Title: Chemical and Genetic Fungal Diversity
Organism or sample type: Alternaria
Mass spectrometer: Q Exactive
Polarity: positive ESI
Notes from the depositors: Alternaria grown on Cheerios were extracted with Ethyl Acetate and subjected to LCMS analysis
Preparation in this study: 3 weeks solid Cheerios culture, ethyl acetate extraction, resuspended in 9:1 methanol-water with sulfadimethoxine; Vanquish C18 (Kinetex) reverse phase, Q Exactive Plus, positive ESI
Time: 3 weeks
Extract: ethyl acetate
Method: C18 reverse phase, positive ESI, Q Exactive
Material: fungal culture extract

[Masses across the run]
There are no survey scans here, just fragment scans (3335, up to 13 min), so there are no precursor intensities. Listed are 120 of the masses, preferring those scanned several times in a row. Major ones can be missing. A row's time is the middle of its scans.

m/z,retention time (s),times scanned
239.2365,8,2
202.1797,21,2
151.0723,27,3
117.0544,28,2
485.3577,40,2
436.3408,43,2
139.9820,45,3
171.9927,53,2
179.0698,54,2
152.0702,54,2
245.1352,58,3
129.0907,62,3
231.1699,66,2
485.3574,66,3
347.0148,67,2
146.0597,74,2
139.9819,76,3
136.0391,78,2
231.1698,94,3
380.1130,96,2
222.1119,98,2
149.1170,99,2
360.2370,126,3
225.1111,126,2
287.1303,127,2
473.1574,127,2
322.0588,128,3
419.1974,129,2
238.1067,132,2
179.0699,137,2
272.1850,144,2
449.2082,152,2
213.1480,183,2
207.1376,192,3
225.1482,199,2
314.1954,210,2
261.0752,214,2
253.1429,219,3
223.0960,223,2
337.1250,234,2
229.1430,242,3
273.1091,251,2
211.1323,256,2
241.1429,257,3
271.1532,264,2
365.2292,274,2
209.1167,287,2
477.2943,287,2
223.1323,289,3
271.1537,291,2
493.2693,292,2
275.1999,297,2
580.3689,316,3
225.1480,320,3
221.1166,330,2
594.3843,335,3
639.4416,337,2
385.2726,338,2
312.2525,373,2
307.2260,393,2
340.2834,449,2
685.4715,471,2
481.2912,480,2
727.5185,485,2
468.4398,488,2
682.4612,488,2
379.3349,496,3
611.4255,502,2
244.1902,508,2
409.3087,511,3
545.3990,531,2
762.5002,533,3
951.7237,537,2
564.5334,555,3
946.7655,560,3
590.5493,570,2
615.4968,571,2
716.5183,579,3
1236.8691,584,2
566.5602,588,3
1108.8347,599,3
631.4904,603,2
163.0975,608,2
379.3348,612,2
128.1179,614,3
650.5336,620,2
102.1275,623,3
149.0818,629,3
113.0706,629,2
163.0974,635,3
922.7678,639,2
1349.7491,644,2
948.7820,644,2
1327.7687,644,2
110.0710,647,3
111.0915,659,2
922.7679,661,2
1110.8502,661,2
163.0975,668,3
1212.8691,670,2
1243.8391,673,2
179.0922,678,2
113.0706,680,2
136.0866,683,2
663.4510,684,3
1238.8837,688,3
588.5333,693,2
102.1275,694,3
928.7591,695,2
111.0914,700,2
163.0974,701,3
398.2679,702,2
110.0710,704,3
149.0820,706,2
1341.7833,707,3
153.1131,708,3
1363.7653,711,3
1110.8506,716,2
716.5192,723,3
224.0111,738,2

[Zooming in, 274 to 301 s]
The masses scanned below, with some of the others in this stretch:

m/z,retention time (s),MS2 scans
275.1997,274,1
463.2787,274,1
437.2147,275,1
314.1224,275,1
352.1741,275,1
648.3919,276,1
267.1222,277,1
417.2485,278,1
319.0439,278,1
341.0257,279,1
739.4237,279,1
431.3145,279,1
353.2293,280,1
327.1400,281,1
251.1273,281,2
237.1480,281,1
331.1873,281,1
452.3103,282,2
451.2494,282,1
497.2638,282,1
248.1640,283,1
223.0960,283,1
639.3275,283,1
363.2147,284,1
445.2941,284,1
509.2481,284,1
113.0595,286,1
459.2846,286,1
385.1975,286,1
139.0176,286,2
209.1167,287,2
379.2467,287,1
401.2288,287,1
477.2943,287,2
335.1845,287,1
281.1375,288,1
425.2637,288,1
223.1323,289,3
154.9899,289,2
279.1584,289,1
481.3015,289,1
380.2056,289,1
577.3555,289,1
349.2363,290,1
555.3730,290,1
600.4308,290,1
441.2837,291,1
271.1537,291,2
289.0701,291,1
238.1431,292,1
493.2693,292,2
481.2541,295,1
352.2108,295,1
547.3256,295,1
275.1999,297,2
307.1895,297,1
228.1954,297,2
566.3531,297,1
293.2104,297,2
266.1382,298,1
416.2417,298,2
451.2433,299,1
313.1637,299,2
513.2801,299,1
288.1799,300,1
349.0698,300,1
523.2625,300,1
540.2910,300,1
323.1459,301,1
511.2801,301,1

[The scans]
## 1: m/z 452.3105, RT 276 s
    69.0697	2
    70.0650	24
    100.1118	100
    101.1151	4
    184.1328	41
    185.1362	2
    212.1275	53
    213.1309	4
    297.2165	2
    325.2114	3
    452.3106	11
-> C24H42N3O5+; most likely C24H41N3O5 as [M+H]+. No structure assigned.
Peak formulas, by exact mass:
m/z 70.0650 C4H8N+
m/z 100.1118 C6H14N+
m/z 184.1328 C10H18NO2+
m/z 212.1275 C11H18NO3+
m/z 452.3106 C24H42N3O5+ precursor

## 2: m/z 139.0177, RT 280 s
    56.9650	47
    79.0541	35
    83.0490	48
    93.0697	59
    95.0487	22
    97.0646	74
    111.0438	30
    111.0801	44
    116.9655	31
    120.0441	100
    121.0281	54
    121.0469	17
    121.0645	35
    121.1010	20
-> Likely calcium adduct ion: CaC4H7N2O+. A better scan would help confirm this.

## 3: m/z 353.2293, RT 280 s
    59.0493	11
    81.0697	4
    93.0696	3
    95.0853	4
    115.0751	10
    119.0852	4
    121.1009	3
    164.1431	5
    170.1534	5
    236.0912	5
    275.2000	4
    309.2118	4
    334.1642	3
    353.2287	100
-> Tentative composition C18H34NaO5+. A better scan would help confirm this.
Peak formulas, by exact mass:
m/z 59.0493 C3H7O+
m/z 81.0697 C6H9+
m/z 93.0696 C7H9+
m/z 95.0853 C7H11+
m/z 115.0751 C6H11O2+
m/z 119.0852 C9H11+
m/z 121.1009 C9H13+
m/z 275.2000 C18H27O2+
m/z 353.2287 C18H34NaO5+ precursor

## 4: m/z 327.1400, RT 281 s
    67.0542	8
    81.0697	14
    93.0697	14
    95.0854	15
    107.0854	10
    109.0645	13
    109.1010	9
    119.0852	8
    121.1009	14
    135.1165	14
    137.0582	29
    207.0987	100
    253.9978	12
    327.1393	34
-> Small ions: 135.1165 C10H15+, 121.1009 C9H13+, 119.0852 C9H11+, 109.1010 C8H13+, 109.0645 C7H9O+, 107.0854 C8H11+, 95.0854 C7H11+, 93.0697 C7H9+, 81.0697 C6H9+, 67.0542 C5H7+. Tentative formulas, best first: C14H24NaO7+ 0.12.

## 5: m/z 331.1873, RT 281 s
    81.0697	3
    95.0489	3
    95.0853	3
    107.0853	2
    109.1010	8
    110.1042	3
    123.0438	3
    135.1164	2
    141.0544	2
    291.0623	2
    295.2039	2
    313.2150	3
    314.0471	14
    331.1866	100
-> Tentative composition C18H28NaO4+. A better scan would help confirm this.
Peak formulas, by exact mass:
m/z 81.0697 C6H9+
m/z 95.0489 C6H7O+
m/z 95.0853 C7H11+
m/z 107.0853 C8H11+
m/z 109.1010 C8H13+
m/z 123.0438 C7H7O2+
m/z 135.1164 C10H15+
m/z 141.0544 C7H9O3+
m/z 331.1866 C18H28NaO4+ precursor

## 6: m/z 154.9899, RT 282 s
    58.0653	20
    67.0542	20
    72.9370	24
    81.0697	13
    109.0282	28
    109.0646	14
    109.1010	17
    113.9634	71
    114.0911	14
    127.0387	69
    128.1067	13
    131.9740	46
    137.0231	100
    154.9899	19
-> Likely iron adduct ion: FeC4H7N2O+.

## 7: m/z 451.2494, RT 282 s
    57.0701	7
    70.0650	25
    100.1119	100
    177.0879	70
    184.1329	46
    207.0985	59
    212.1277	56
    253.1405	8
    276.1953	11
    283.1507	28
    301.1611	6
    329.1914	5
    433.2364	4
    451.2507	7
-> Small ions: 100.1119 C6H14N+, 70.0650 C4H8N+, 57.0701 C4H9+. Commonly read as 70.0650 (proline immonium), though other structures fit.

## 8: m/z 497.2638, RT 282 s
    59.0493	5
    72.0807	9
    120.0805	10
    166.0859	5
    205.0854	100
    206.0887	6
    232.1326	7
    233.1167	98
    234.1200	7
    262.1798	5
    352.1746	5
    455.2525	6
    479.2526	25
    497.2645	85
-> Tentative composition C28H37N2O6+.
Peak formulas, by exact mass:
m/z 59.0493 C3H7O+
m/z 72.0807 C4H10N+
m/z 120.0805 C8H10N+
m/z 166.0859 C9H12NO2+
m/z 205.0854 C12H13O3+
m/z 232.1326 C14H18NO2+
m/z 233.1167 C14H17O3+
m/z 262.1798 C16H24NO2+
m/z 352.1746 C18H26NO6+
m/z 455.2525 C26H35N2O5+
m/z 479.2526 C28H35N2O5+
m/z 497.2645 C28H37N2O6+ precursor

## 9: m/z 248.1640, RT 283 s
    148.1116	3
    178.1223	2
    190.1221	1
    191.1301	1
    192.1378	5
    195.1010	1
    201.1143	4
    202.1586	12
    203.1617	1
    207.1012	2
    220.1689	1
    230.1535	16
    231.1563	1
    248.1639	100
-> C15H22NO2+; most likely C15H21NO2 as [M+H]+. No structure assigned.
Peak formulas, by exact mass:
m/z 148.1116 C10H14N+
m/z 178.1223 C11H16NO+
m/z 190.1221 C12H16NO+
m/z 192.1378 C12H18NO+
m/z 201.1143 C13H15NO+•
m/z 202.1586 C14H20N+
m/z 220.1689 C14H22NO+
m/z 230.1535 C15H20NO+
m/z 248.1639 C15H22NO2+ precursor

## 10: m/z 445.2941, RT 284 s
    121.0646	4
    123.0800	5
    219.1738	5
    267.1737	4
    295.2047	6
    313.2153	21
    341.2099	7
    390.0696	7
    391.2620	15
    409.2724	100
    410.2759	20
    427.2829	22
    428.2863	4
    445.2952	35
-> Composition C27H41O5+; not identified further.
Peak formulas, by exact mass:
m/z 121.0646 C8H9O+
m/z 123.0800 C8H11O+
m/z 219.1738 C15H23O+
m/z 295.2047 C21H27O+
m/z 313.2153 C21H29O2+
m/z 341.2099 C22H29O3+
m/z 391.2620 C27H35O2+
m/z 409.2724 C27H37O3+
m/z 427.2829 C27H39O4+
m/z 445.2952 C27H41O5+ precursor

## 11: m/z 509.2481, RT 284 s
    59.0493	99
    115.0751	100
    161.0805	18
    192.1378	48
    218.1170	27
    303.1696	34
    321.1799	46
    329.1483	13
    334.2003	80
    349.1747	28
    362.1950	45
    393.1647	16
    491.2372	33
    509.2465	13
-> Losses from the precursor: H2O to 491.2372. Tentative formulas, best first: C25H37N2O9+ 0.86. Top candidate: [M+H]+ of C25H36N2O9. If C25H37N2O9+: peaks explained: 491.2372 C25H35N2O8+, 393.1647 C19H25N2O7+, 362.1950 C20H28NO5+, 349.1747 C18H25N2O5+, 334.2003 C19H28NO4+, 329.1483 C18H21N2O4+, 321.1799 C17H25N2O4+, 303.1696 C17H23N2O3+, 218.1170 C13H16NO2+, 192.1378 C12H18NO+, 161.0805 C7H13O4+, 115.0751 C6H11O2+, 59.0493 C3H7O+.

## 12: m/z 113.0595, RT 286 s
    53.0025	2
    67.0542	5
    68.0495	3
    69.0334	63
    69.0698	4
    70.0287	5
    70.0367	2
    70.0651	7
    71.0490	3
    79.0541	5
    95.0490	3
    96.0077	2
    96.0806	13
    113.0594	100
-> Small ions: 79.0541 C6H7+, 70.0287 C3H4NO+, 69.0698 C5H9+, 69.0334 C4H5O+, 67.0542 C5H7+.

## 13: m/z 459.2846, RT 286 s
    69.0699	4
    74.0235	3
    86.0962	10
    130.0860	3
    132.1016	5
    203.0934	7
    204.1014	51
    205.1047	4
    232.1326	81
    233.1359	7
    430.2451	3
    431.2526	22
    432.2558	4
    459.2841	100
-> Tentative composition C26H39N2O5+.
Peak formulas, by exact mass:
m/z 69.0699 C5H9+
m/z 86.0962 C5H12N+
m/z 132.1016 C6H14NO2+
m/z 204.1014 C12H14NO2+
m/z 232.1326 C14H18NO2+
m/z 431.2526 C24H35N2O5+
m/z 459.2841 C26H39N2O5+ precursor

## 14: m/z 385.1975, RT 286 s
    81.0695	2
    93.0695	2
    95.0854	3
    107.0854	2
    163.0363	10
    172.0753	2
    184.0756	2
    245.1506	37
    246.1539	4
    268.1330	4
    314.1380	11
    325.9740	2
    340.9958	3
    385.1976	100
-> C21H30NaO5+; most likely C21H30O5 as [M+Na]+. No structure assigned.
Peak formulas, by exact mass:
m/z 81.0695 C6H9+
m/z 93.0695 C7H9+
m/z 95.0854 C7H11+
m/z 107.0854 C8H11+
m/z 163.0363 C7H8NaO3+
m/z 245.1506 C14H22NaO2+
m/z 385.1976 C21H30NaO5+ precursor

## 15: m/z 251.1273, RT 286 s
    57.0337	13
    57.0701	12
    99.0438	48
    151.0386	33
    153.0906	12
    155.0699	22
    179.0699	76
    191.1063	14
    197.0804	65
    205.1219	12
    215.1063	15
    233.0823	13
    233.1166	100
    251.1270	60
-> C14H19O4+; most likely C14H18O4 as [M+H]+. No structure assigned.
Peak formulas, by exact mass:
m/z 57.0337 C3H5O+
m/z 57.0701 C4H9+
m/z 99.0438 C5H7O2+
m/z 151.0386 C8H7O3+
m/z 153.0906 C9H13O2+
m/z 155.0699 C8H11O3+
m/z 179.0699 C10H11O3+
m/z 191.1063 C12H15O2+
m/z 197.0804 C10H13O4+
m/z 205.1219 C13H17O2+
m/z 215.1063 C14H15O2+
m/z 233.1166 C14H17O3+
m/z 251.1270 C14H19O4+ precursor

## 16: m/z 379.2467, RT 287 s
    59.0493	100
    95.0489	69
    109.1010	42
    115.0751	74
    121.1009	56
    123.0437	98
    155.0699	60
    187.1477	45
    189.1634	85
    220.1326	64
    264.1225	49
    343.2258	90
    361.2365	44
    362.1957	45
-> C22H35O5+; most likely C22H34O5 as [M+H]+. No structure assigned.
Peak formulas, by exact mass:
m/z 59.0493 C3H7O+
m/z 95.0489 C6H7O+
m/z 109.1010 C8H13+
m/z 115.0751 C6H11O2+
m/z 121.1009 C9H13+
m/z 123.0437 C7H7O2+
m/z 155.0699 C8H11O3+
m/z 187.1477 C14H19+
m/z 189.1634 C14H21+
m/z 343.2258 C22H31O3+
m/z 361.2365 C22H33O4+

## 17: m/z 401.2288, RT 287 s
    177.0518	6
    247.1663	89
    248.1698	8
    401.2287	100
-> Elutes with scan 16, and the two masses fit one molecule, C22H34O5, as [M+H]+ there and [M+Na]+ here. The ion is then C22H34NaO5+.
Chance of each structure for C22H34O5 [M+Na]+:
0.09 Tricycloalternarene 7b, COC1CCC2=C(CC3C(C(C)CCC(O)C(C)(C)O)=CCC3(C)O2)C1=O
0.07 Tricycloalternarene 7a, COC1CCC(=O)C2=C1OC1(C)CC=C(C(C)CCC(O)C(C)(C)O)C1C2
0.84 not listed
Peak formulas, by exact mass:
m/z 177.0518 C8H10NaO3+
m/z 247.1663 C14H24NaO2+
m/z 401.2287 C22H34NaO5+ precursor

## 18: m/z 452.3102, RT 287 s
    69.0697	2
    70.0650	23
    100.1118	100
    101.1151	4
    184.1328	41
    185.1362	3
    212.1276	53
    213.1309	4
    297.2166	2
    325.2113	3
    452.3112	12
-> C24H42N3O5+; most likely C24H41N3O5 as [M+H]+. No structure assigned. Class: Peptidomimetics.
Peak formulas, by exact mass:
m/z 70.0650 C4H8N+
m/z 100.1118 C6H14N+
m/z 184.1328 C10H18NO2+
m/z 212.1276 C11H18NO3+
m/z 452.3112 C24H42N3O5+ precursor

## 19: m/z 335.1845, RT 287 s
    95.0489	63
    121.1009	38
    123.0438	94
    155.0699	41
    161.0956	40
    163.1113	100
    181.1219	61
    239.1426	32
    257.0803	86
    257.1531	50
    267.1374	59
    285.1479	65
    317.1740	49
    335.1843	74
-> C19H27O5+; most likely C19H26O5 as [M+H]+. No structure assigned.
Chance of each structure for C19H26O5 [M+H]+:
0.06 Methyl nortricycloalternarate, COC(=O)CCC(C)C1=CCC2(C)OC3=C(CC12)C(=O)CCC3O
0.04 COC1CCC(=O)C2=C1OC1(C)CC=C(C(C)CCC(=O)O)C1C2 (in silico)
0.90 not listed
Peak formulas, by exact mass:
m/z 95.0489 C6H7O+
m/z 121.1009 C9H13+
m/z 123.0438 C7H7O2+
m/z 155.0699 C8H11O3+
m/z 161.0956 C11H13O+
m/z 163.1113 C11H15O+
m/z 181.1219 C11H17O2+
m/z 239.1426 C17H19O+
m/z 257.1531 C17H21O2+
m/z 267.1374 C18H19O2+
m/z 285.1479 C18H21O3+
m/z 317.1740 C19H25O4+
m/z 335.1843 C19H27O5+ precursor

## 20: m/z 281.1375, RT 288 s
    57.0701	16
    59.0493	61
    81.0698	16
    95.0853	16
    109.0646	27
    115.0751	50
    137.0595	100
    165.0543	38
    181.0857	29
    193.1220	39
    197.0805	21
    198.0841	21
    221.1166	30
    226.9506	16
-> C15H21O5+; most likely C15H20O5 as [M+H]+. No structure assigned.
Peak formulas, by exact mass:
m/z 57.0701 C4H9+
m/z 59.0493 C3H7O+
m/z 81.0698 C6H9+
m/z 95.0853 C7H11+
m/z 109.0646 C7H9O+
m/z 115.0751 C6H11O2+
m/z 137.0595 C8H9O2+
m/z 165.0543 C9H9O3+
m/z 181.0857 C10H13O3+
m/z 193.1220 C12H17O2+
m/z 197.0805 C10H13O4+
m/z 221.1166 C13H17O3+

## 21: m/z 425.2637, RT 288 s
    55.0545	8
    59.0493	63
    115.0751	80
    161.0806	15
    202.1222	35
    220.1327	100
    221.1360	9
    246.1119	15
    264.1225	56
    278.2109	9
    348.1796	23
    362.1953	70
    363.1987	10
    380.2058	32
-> Tentative composition C22H37N2O6+. This ion alone may not settle the call.
Peak formulas, by exact mass:
m/z 55.0545 C4H7+
m/z 59.0493 C3H7O+
m/z 115.0751 C6H11O2+
m/z 161.0806 C7H13O4+
m/z 202.1222 C13H16NO+
m/z 220.1327 C13H18NO2+
m/z 264.1225 C14H18NO4+
m/z 278.2109 C17H28NO2+
m/z 348.1796 C19H26NO5+
m/z 362.1953 C20H28NO5+
m/z 380.2058 C20H30NO6+

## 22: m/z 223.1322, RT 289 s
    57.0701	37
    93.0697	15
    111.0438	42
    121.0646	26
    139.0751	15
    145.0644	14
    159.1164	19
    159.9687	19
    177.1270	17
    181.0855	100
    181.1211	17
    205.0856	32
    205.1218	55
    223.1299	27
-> Composition C13H19O3+; not identified further.
Peak formulas, by exact mass:
m/z 57.0701 C4H9+
m/z 93.0697 C7H9+
m/z 111.0438 C6H7O2+
m/z 121.0646 C8H9O+
m/z 139.0751 C8H11O2+
m/z 145.0644 C10H9O+
m/z 159.1164 C12H15+
m/z 177.1270 C12H17O+
m/z 181.0855 C10H13O3+
m/z 181.1211 C11H17O2+
m/z 205.1218 C13H17O2+
m/z 223.1299 C13H19O3+ precursor

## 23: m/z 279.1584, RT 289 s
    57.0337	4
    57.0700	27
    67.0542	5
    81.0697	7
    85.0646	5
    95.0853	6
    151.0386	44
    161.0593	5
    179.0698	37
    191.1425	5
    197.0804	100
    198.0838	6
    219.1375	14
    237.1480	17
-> C16H23O4+; most likely C16H22O4 as [M+H]+. No structure assigned.
Peak formulas, by exact mass:
m/z 57.0337 C3H5O+
m/z 57.0700 C4H9+
m/z 67.0542 C5H7+
m/z 81.0697 C6H9+
m/z 85.0646 C5H9O+
m/z 95.0853 C7H11+
m/z 151.0386 C8H7O3+
m/z 161.0593 C10H9O2+
m/z 179.0698 C10H11O3+
m/z 191.1425 C13H19O+
m/z 197.0804 C10H13O4+
m/z 219.1375 C14H19O2+
m/z 237.1480 C14H21O3+

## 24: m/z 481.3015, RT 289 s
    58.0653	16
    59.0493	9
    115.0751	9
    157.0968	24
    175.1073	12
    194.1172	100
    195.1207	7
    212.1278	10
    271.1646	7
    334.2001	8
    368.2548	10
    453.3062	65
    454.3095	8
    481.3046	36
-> C24H41N4O6+; most likely C24H40N4O6 as [M+H]+. No structure assigned. Class: Peptidomimetics.
Peak formulas, by exact mass:
m/z 58.0653 C3H8N+
m/z 59.0493 C3H7O+
m/z 115.0751 C6H11O2+
m/z 157.0968 C7H13N2O2+
m/z 175.1073 C7H15N2O3+
m/z 194.1172 C11H16NO2+
m/z 212.1278 C11H18NO3+
m/z 271.1646 C13H23N2O4+
m/z 334.2001 C19H28NO4+
m/z 453.3062 C23H41N4O5+
m/z 481.3046 C24H41N4O6+ precursor

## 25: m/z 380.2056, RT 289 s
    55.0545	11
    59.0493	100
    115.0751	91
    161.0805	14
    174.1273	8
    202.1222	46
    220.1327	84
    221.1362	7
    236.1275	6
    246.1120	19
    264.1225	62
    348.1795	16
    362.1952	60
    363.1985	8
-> Composition C20H30NO6+; not identified further.
Peak formulas, by exact mass:
m/z 55.0545 C4H7+
m/z 59.0493 C3H7O+
m/z 115.0751 C6H11O2+
m/z 161.0805 C7H13O4+
m/z 174.1273 C12H16N+
m/z 202.1222 C13H16NO+
m/z 220.1327 C13H18NO2+
m/z 236.1275 C13H18NO3+
m/z 246.1120 C14H16NO3+
m/z 264.1225 C14H18NO4+
m/z 348.1795 C19H26NO5+
m/z 362.1952 C20H28NO5+

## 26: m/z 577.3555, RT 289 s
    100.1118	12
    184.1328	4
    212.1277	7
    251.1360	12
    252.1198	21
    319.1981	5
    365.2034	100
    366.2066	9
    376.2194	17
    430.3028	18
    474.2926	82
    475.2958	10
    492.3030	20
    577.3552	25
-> C28H50N4NaO7+; most likely C28H50N4O7 as [M+Na]+. No structure assigned.
Peak formulas, by exact mass:
m/z 100.1118 C6H14N+
m/z 184.1328 C10H18NO2+
m/z 212.1277 C11H18NO3+
m/z 251.1360 C11H20N2NaO3+
m/z 252.1198 C11H19NNaO4+
m/z 319.1981 C16H28N2NaO3+
m/z 376.2194 C18H31N3NaO4+
m/z 430.3028 C23H41N3NaO3+
m/z 474.2926 C24H41N3NaO5+
m/z 492.3030 C24H43N3NaO6+
m/z 577.3552 C28H50N4NaO7+ precursor

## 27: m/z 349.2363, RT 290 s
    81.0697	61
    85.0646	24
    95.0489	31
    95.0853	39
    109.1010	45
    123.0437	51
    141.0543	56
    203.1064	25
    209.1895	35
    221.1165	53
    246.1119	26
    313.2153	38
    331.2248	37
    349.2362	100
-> Composition C21H33O4+; not identified further.
Peak formulas, by exact mass:
m/z 81.0697 C6H9+
m/z 85.0646 C5H9O+
m/z 95.0489 C6H7O+
m/z 95.0853 C7H11+
m/z 109.1010 C8H13+
m/z 123.0437 C7H7O2+
m/z 141.0543 C7H9O3+
m/z 203.1064 C13H15O2+
m/z 209.1895 C14H25O+
m/z 221.1165 C13H17O3+
m/z 313.2153 C21H29O2+
m/z 349.2362 C21H33O4+ precursor

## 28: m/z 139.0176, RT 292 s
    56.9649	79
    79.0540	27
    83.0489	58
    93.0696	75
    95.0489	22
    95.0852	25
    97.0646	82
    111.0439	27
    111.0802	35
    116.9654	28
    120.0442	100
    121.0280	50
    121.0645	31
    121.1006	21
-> Likely calcium adduct ion: CaC4H7N2O+. A better scan would help confirm this.

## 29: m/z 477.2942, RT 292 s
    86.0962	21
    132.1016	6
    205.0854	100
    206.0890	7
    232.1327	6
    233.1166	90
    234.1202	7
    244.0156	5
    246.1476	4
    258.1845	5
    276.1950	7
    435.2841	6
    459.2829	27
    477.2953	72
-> Tentative composition C26H41N2O6+.
Peak formulas, by exact mass:
m/z 86.0962 C5H12N+
m/z 132.1016 C6H14NO2+
m/z 205.0854 C12H13O3+
m/z 232.1327 C14H18NO2+
m/z 233.1166 C14H17O3+
m/z 246.1476 C15H20NO2+
m/z 258.1845 C17H24NO+
m/z 276.1950 C17H26NO2+
m/z 435.2841 C24H39N2O5+
m/z 459.2829 C26H39N2O5+
m/z 477.2953 C26H41N2O6+ precursor

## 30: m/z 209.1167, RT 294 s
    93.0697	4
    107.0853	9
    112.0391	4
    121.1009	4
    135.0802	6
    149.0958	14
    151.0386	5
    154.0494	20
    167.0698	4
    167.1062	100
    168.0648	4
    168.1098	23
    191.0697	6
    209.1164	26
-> Composition C12H17O3+; not identified further.
Peak formulas, by exact mass:
m/z 93.0697 C7H9+
m/z 107.0853 C8H11+
m/z 121.1009 C9H13+
m/z 135.0802 C9H11O+
m/z 149.0958 C10H13O+
m/z 151.0386 C8H7O3+
m/z 167.1062 C10H15O2+
m/z 209.1164 C12H17O3+ precursor

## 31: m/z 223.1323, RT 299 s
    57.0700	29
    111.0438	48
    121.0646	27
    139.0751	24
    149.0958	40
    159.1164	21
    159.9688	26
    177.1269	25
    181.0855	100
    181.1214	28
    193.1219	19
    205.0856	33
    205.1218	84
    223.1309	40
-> Composition C13H19O3+; not identified further.
Peak formulas, by exact mass:
m/z 57.0700 C4H9+
m/z 111.0438 C6H7O2+
m/z 121.0646 C8H9O+
m/z 139.0751 C8H11O2+
m/z 149.0958 C10H13O+
m/z 159.1164 C12H15+
m/z 177.1269 C12H17O+
m/z 181.0855 C10H13O3+
m/z 181.1214 C11H17O2+
m/z 193.1219 C12H17O2+
m/z 205.1218 C13H17O2+
m/z 223.1309 C13H19O3+ precursor

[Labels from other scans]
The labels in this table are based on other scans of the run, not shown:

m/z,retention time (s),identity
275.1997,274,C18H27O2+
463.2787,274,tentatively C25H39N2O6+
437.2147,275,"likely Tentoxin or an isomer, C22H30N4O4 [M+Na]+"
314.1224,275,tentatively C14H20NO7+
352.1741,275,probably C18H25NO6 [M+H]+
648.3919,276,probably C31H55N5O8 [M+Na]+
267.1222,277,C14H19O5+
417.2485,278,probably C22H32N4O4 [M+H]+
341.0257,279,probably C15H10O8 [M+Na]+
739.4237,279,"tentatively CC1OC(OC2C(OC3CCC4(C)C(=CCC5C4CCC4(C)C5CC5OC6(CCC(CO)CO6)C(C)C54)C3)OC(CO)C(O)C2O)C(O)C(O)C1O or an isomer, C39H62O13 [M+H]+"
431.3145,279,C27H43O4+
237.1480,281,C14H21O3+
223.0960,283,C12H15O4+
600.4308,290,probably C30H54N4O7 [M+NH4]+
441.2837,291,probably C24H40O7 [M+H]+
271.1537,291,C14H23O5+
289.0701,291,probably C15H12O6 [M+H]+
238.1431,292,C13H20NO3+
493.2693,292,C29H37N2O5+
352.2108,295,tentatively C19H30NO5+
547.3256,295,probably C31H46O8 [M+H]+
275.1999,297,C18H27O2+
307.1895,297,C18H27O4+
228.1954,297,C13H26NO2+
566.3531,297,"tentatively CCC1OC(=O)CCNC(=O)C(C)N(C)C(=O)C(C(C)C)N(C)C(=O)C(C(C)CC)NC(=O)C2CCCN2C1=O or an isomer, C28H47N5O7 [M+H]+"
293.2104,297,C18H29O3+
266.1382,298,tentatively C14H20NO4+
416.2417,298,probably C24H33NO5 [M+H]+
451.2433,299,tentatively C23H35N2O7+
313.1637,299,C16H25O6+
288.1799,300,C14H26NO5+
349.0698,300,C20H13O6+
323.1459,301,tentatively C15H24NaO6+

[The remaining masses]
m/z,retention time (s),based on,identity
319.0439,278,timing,probably [M+H]+ of the molecule that gives 341.0257 (C15H10O8)
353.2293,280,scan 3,tentatively C18H34NaO5+
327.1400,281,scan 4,unknown
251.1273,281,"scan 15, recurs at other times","probably C14H18O4 [M+H]+ (perhaps background, or a peak's tail)"
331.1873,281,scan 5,tentatively C18H28NaO4+
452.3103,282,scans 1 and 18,probably C24H41N3O5 [M+H]+
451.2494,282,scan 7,unknown
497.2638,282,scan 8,tentatively C28H37N2O6+
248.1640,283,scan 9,probably C15H21NO2 [M+H]+
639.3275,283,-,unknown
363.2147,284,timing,probably [M+H]+ of the molecule that gives 385.1975 (C21H30O5)
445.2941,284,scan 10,C27H41O5+
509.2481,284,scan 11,unknown
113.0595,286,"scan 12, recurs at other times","unknown (perhaps background, or a peak's tail)"
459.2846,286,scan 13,tentatively C26H39N2O5+
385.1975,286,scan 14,probably C21H30O5 [M+Na]+
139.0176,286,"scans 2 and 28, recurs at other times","probably a calcium adduct ion (perhaps background, or a peak's tail)"
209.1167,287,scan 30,C12H17O3+
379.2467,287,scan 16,probably C22H34O5 [M+H]+
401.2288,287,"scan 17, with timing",probably [M+Na]+ of the molecule that gives 379.2467 (C22H34O5)
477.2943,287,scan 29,tentatively C26H41N2O6+
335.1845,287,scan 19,probably C19H26O5 [M+H]+
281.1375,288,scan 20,probably C15H20O5 [M+H]+
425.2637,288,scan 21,tentatively C22H37N2O6+
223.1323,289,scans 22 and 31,C13H19O3+
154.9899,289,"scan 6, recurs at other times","probably an iron adduct ion (perhaps background, or a peak's tail)"
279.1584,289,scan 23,probably C16H22O4 [M+H]+
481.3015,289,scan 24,probably C24H40N4O6 [M+H]+
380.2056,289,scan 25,C20H30NO6+
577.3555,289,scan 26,probably C28H50N4O7 [M+Na]+
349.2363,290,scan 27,C21H33O4+
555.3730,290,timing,probably [M+H]+ of the molecule that gives 577.3555 (C28H50N4O7)
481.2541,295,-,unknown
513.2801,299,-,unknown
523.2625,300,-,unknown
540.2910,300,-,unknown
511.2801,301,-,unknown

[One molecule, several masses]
- At 279 s, 2 masses probably come from one molecule, C15H10O8: 341.0257 [M+Na]+ and 319.0439 [M+H]+.
- At 286 s, 2 masses probably come from one molecule, C21H30O5: 385.1975 [M+Na]+ and 363.2147 [M+H]+.
- At 287 s, 2 masses probably come from one molecule, C22H34O5: 379.2467 [M+H]+ and 401.2288 [M+Na]+.
- At 289 s, 2 masses probably come from one molecule, C28H50N4O7: 577.3555 [M+Na]+ and 555.3730 [M+H]+.